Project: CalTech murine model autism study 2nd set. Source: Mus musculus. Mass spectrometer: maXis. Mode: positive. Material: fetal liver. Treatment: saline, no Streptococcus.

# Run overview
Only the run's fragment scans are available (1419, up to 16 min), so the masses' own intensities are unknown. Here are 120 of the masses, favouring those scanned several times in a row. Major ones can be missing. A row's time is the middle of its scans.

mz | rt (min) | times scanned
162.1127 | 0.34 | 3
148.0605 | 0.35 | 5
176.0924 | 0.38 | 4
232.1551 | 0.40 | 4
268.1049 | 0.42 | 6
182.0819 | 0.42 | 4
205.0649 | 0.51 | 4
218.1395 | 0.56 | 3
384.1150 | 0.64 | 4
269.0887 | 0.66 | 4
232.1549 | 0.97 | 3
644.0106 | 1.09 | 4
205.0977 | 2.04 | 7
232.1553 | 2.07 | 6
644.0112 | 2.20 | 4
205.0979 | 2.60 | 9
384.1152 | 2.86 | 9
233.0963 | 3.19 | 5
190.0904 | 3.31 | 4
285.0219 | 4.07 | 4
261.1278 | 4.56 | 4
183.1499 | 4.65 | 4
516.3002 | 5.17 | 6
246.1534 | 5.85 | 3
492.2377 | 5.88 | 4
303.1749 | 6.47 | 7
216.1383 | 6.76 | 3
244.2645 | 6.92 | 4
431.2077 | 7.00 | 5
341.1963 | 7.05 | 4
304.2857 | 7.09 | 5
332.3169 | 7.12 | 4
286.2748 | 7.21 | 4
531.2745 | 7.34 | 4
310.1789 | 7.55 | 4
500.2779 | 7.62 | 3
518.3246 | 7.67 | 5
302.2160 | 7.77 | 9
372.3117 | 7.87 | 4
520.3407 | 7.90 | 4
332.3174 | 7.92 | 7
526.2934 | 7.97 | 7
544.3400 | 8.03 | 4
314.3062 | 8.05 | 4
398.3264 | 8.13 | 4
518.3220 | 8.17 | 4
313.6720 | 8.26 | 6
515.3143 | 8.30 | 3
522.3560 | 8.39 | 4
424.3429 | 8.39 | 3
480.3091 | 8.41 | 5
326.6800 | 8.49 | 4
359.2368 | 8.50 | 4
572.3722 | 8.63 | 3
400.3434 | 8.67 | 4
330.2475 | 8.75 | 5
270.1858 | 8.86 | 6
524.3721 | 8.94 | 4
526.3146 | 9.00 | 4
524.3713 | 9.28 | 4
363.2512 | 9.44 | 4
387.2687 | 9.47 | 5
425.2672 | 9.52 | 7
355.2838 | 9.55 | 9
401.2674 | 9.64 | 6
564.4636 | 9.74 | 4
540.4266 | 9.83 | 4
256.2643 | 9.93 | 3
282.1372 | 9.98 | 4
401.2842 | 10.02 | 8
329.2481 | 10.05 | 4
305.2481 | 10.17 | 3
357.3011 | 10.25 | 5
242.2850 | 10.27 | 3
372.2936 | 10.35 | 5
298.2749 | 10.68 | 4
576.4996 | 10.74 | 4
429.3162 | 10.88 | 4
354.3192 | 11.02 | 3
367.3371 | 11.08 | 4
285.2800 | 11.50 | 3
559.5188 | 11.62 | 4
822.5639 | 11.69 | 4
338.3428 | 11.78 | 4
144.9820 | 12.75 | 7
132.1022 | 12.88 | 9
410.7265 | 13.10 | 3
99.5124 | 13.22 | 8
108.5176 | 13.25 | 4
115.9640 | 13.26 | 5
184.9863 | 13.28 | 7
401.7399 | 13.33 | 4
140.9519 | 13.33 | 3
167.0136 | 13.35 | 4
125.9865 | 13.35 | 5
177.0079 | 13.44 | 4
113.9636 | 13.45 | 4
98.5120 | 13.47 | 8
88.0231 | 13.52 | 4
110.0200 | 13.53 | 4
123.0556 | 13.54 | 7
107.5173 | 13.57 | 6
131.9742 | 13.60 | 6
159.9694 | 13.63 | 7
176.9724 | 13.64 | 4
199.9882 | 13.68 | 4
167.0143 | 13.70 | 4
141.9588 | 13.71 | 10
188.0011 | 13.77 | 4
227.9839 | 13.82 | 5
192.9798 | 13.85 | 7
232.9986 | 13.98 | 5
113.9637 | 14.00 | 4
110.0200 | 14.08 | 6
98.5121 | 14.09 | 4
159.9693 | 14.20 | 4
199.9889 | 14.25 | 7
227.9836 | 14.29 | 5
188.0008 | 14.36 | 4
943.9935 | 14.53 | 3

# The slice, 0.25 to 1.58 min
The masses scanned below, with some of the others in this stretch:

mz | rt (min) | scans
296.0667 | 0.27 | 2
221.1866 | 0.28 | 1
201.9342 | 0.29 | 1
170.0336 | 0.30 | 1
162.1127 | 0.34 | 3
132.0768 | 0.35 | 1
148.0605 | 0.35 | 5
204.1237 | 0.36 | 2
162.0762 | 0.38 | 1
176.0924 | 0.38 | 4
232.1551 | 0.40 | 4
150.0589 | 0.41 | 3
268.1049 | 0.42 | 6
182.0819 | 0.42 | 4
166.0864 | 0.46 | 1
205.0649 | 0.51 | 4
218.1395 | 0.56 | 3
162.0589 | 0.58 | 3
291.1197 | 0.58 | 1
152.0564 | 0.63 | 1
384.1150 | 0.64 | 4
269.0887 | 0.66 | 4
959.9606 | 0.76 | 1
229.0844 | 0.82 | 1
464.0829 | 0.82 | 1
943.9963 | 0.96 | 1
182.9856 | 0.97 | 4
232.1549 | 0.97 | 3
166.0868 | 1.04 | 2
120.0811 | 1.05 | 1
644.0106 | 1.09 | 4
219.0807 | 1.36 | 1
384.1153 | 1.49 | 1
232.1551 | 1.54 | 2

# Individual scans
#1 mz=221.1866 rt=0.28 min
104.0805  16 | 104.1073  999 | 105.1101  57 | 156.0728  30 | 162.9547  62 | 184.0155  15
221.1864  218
Tentative composition C10H25N2O3+. Confidence 0.51.
Annotated peaks: 221.1864 precursor; 104.1073 C5H14NO+

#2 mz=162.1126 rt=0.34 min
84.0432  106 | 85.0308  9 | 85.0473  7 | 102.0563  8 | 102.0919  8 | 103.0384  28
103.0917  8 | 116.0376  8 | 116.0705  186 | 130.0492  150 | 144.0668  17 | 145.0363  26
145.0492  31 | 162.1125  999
Tentative composition C7H16NO3+. Another ion of the same compound would help confirm this.

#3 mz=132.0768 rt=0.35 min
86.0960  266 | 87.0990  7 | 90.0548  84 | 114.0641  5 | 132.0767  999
Composition C4H10N3O2+; not identified further.

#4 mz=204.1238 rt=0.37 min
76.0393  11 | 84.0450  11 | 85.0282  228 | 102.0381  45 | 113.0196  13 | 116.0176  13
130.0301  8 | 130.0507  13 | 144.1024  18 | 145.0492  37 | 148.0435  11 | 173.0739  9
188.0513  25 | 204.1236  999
Composition C9H18NO4+; not identified further. Confidence 1.00.
Annotated peaks: 204.1236 precursor; 145.0492 C6H9O4+ (loss of C3H9N); 144.1024 C7H14NO2+ (loss of C2H4O2); 130.0507 C5H8NO3+ (loss of C4H10O); 85.0282 C4H5O2+; 84.0450 C4H6NO+; 76.0393 C2H6NO2+

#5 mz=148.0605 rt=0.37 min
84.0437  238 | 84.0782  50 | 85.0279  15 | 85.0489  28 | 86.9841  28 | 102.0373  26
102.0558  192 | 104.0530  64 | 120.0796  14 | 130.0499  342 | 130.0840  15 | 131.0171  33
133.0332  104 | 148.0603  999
glutamic acid, NC(CCC(=O)O)C(=O)O; C5H9NO4, [M+H]+. No standard was run. Confidence 0.93. Class: Carboxylic acids and derivatives.
Ranked candidates for C5H9NO4 [M+H]+: glutamic acid, NC(CCC(=O)O)C(=O)O: 0.93; something else: 0.07
Annotated peaks: 148.0603 precursor; 130.0499 C5H8NO3+ (loss of H2O); 102.0558 C4H8NO2+ (loss of CH2O2); 85.0279 C4H5O2+ (loss of CH5NO2); 84.0437 C4H6NO+ (loss of CH2O2 + H2O)

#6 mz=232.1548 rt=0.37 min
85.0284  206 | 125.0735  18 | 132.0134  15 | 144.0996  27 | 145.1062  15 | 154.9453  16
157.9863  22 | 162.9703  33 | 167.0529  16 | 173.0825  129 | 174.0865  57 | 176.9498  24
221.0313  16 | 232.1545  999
Composition C11H22NO4+; not identified further. Confidence 1.00.
Annotated peaks: 232.1545 precursor; 173.0825 C8H13O4+ (loss of C3H9N); 85.0284 C4H5O2+

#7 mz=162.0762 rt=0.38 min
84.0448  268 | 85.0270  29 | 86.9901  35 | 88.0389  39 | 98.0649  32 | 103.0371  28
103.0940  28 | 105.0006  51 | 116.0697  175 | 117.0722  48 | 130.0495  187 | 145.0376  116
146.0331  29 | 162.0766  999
Likely formula C6H11NO4 ([M+H]+, ion C6H12NO4+). Confidence 0.84. Class: Carboxylic acids and derivatives. A better scan would help confirm this.
Ranked candidates for C6H11NO4 [M+H]+: Glutamic acid gamma methyl ester, COC(=O)CCC(N)C(=O)O: 0.20; 2-Amino-3-methylpentanedioic acid, CC(CC(=O)O)C(N)C(=O)O: 0.03; something else: 0.77
Annotated peaks: 162.0766 precursor; 130.0495 C5H8NO3+ (loss of CH4O); 116.0697 C5H10NO2+ (loss of CH2O2); 88.0389 C3H6NO2+ (loss of C3H6O2); 84.0448 C4H6NO+ (loss of C2H6O3)

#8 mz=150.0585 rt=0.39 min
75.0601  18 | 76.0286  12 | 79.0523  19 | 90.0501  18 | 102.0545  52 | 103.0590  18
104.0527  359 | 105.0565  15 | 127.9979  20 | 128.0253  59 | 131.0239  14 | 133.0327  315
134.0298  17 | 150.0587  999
Likely Methionine, CSCCC(N)C(=O)O (C5H11NO2S, [M+H]+). Confidence 0.89. Class: Carboxylic acids and derivatives.
Ranked candidates for C5H11NO2S [M+H]+: Methionine, CSCCC(N)C(=O)O: 0.89; something else: 0.11
Annotated peaks: 150.0587 precursor; 133.0327 C5H9O2S+ (loss of NH3); 104.0527 C4H10NS+ (loss of CH2O2); 102.0545 C4H8NO2+ (loss of CH4S)

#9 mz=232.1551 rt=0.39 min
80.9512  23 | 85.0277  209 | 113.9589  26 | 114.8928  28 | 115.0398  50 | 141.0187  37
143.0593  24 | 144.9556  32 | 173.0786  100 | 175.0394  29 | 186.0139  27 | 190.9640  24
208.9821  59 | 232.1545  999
Composition C11H22NO4+; not identified further.

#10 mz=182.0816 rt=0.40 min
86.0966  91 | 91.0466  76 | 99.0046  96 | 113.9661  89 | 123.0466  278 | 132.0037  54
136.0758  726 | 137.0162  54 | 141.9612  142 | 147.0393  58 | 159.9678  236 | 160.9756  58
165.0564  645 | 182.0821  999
Composition C9H12NO3+; not identified further. A better scan would help confirm this.

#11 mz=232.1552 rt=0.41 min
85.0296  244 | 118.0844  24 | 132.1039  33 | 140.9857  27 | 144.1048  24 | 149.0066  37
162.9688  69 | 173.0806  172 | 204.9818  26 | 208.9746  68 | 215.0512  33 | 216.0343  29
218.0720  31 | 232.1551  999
Composition C11H22NO4+; not identified further. Confidence 0.99.
Annotated peaks: 232.1551 precursor; 173.0806 C8H13O4+ (loss of C3H9N); 85.0296 C4H5O2+

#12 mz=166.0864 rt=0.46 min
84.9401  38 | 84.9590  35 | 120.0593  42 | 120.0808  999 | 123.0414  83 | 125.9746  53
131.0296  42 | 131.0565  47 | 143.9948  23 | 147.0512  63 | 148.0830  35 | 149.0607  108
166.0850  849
Neutral losses: NH3 to 149.0607, CH2O2 to 120.0808. Formula candidates: C9H12NO2+, score 0.80. Top candidate: [M+H]+ of C9H11NO2. Under C9H12NO2+: peaks explained: 149.0607 C9H9O2+, 120.0808 C8H10N+.

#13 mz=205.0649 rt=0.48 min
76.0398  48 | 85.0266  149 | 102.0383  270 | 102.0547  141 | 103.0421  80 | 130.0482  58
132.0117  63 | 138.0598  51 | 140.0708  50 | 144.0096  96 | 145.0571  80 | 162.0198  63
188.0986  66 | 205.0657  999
Likely formula C7H12N2O3S ([M+H]+, ion C7H13N2O3S+).

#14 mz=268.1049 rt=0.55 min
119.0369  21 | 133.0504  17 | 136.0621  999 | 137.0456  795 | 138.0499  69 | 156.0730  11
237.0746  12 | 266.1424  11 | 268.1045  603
Likely Adenosine, Nc1ncnc2c1ncn2C1OC(CO)C(O)C1O (C10H13N5O4, [M+H]+). Confidence 0.82. Class: Purine nucleosides.
Ranked candidates for C10H13N5O4 [M+H]+: Adenosine, Nc1ncnc2c1ncn2C1OC(CO)C(O)C1O: 0.82; something else: 0.18
Annotated peaks: 268.1045 precursor; 137.0456 C5H5N4O+; 136.0621 C5H6N5+ protonated adenine

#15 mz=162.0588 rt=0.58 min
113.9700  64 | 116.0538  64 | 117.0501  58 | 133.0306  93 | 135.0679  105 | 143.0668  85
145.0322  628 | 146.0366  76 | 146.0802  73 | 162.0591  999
Likely formula C6H11NO2S ([M+H]+, ion C6H12NO2S+). Confidence 0.99.
Ranked candidates for C6H11NO2S [M+H]+: S-allyl-L-cysteine, C=CCSCC(N)C(=O)O: 0.35; NC1(C(=O)O)CCSCC1: 0.08; S-1-Propenyl-cysteine, CC=CSCC(N)C(=O)O: 0.05; something else: 0.52
Annotated peaks: 162.0591 precursor; 145.0322 C6H9O2S+ (loss of NH3); 116.0538 C5H10NS+ (loss of CH2O2)

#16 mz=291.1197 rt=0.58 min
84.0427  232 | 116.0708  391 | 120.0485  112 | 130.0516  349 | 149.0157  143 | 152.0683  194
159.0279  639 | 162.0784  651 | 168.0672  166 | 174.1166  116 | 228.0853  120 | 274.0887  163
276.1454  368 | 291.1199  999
Tentative composition C11H19N2O7+. Confidence 0.59. Class: Carboxylic acids and derivatives.
Annotated peaks: 291.1199 precursor; 228.0853 C10H14NO5+ (loss of CH5NO2); 168.0672 C8H10NO3+; 162.0784 C9H10N2O+•; 159.0279 C6H7O5+; 130.0516 C8H6N2+•; 116.0708 C5H10NO2+

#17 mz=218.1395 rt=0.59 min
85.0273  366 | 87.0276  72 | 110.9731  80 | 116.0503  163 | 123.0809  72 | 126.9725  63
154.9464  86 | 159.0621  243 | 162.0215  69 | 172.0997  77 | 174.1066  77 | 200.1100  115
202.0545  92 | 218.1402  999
Composition C10H20NO4+; not identified further.

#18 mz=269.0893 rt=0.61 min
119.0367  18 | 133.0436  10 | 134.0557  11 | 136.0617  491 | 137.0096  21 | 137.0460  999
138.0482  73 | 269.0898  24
Inosine, O=c1nc[nH]c2c1ncn2C1OC(CO)C(O)C1O; C10H12N4O5, [M+H]+. No standard was run. Confidence 0.91. Class: Purine nucleosides.
Ranked candidates for C10H12N4O5 [M+H]+: Inosine, O=c1nc[nH]c2c1ncn2C1OC(CO)C(O)C1O: 0.91; something else: 0.09
Annotated peaks: 269.0898 precursor; 137.0460 C5H5N4O+ (*n1cnc2c(=O)nc[nH]c21); 136.0617 C4H10NO4+

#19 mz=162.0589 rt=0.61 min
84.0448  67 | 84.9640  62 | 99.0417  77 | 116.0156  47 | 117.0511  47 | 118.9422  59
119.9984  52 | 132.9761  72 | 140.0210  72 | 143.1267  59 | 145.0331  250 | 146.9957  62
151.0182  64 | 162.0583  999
Likely formula C6H11NO2S ([M+H]+, ion C6H12NO2S+).

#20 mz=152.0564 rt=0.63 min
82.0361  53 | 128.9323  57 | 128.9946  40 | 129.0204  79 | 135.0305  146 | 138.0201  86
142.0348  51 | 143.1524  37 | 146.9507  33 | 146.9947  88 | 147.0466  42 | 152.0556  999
Tentative composition C5H6N5O+.

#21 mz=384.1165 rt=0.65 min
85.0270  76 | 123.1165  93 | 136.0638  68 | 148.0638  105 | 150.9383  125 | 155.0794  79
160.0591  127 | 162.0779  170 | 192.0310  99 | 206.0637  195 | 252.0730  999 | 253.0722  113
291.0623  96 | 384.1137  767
Level 3: C14H17N5O8 | [M+H]+ | S-N6-succinyladenosine or isomer | O=C(O)CC(Nc1ncnc2c1ncn2C1OC(CO)C(O)C1O)C(=O)O. Belongs to Purine nucleosides.
Annotated peaks: 384.1137 precursor; 252.0730 C9H10N5O4+; 162.0779 C7H8N5+; 148.0638 C8H8N2O+•

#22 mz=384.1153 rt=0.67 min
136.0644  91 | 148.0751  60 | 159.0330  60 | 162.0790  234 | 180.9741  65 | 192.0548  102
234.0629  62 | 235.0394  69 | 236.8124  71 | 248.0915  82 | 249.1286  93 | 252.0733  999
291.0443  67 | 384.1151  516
C14H17N5O8, [M+H]+: S-N6-succinyladenosine or an isomer (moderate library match). OC1C(CO)OC(n2cnc3c(NC(CC(=O)O)C(=O)O)ncnc32)C1O. Belongs to Purine nucleosides.
Annotated peaks: 384.1151 precursor; 252.0733 C9H10N5O4+

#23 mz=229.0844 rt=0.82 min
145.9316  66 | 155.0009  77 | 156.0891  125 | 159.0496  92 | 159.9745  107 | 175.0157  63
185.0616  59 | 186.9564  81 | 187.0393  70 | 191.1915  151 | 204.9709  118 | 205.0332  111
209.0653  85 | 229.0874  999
Tentative composition C14H13O3+. A better scan would help confirm this.

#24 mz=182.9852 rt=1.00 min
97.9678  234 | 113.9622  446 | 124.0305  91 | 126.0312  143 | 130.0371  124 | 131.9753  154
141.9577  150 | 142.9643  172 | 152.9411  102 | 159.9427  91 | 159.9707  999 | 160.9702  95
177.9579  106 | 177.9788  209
Reads as inorganic or metal-containing ion. Confidence 0.80.

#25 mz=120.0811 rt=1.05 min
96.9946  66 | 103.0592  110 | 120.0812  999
Tentative composition C8H10N+. A better scan would help confirm this.

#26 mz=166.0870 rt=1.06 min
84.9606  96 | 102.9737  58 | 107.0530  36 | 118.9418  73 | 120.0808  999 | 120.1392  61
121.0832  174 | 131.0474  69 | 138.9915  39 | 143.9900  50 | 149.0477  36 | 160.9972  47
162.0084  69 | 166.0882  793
Neutral losses: CH2O2 to 120.0808. Small ions: 120.0808 C8H10N+. Often a marker: 120.0808 (phenylalanine immonium); isomers are possible. Formula candidates: C9H12NO2+, score 0.94. Top candidate: [M+H]+ of C9H11NO2. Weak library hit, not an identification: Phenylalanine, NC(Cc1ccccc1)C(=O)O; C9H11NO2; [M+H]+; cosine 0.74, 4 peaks.

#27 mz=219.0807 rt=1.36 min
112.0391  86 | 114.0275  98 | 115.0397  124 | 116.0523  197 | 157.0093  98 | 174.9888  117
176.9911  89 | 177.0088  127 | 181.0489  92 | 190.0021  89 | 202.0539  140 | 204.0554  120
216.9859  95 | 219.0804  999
Neutral losses: NH3 to 202.0539. Small ions: 115.0397 C5H7O3+, 112.0391 C5H6NO2+.

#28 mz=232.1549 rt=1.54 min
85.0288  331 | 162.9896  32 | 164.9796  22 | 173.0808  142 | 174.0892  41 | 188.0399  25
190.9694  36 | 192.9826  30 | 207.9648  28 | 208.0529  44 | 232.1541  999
Composition C11H22NO4+; not identified further. Confidence 1.00.
Annotated peaks: 232.1541 precursor; 173.0808 C8H13O4+ (loss of C3H9N); 85.0288 C4H5O2+

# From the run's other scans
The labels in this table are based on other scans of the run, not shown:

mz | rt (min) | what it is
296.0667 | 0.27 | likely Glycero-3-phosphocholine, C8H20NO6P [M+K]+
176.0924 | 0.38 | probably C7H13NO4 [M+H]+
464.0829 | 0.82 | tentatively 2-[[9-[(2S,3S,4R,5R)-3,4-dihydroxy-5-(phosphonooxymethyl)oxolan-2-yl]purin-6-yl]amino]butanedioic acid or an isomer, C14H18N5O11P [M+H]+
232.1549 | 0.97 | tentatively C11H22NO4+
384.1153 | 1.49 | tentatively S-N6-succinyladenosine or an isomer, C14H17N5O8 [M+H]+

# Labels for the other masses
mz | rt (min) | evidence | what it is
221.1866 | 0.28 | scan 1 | tentatively C10H25N2O3+
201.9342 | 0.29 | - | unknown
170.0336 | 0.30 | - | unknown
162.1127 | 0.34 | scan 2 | tentatively C7H16NO3+
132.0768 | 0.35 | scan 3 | probably C4H10N3O2+
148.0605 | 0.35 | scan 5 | glutamic acid, C5H9NO4 [M+H]+
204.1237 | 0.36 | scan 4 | C9H18NO4+
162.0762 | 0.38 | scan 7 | probably C6H11NO4 [M+H]+
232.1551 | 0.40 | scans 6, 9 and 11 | C11H22NO4+
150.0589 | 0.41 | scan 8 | likely Methionine, C5H11NO2S [M+H]+
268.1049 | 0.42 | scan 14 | likely Adenosine, C10H13N5O4 [M+H]+
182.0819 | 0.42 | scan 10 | probably C9H12NO3+
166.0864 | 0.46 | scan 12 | unknown
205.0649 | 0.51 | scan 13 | probably C7H12N2O3S [M+H]+
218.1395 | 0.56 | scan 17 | probably C10H20NO4+
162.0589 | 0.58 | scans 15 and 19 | probably C6H11NO2S [M+H]+
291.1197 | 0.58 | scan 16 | tentatively C11H19N2O7+
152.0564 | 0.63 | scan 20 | tentatively C5H6N5O+
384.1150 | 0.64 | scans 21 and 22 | tentatively S-N6-succinyladenosine or an isomer, C14H17N5O8 [M+H]+
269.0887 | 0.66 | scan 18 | Inosine, C10H12N4O5 [M+H]+
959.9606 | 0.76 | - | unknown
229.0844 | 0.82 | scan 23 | tentatively C14H13O3+
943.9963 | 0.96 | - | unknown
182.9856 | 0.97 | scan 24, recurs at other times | probably an inorganic or metal-containing ion (perhaps background, or a peak's tail)
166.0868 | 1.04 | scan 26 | unknown
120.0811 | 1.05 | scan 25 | tentatively C8H10N+
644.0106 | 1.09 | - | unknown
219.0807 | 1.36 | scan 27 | unknown
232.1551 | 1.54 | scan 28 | C11H22NO4+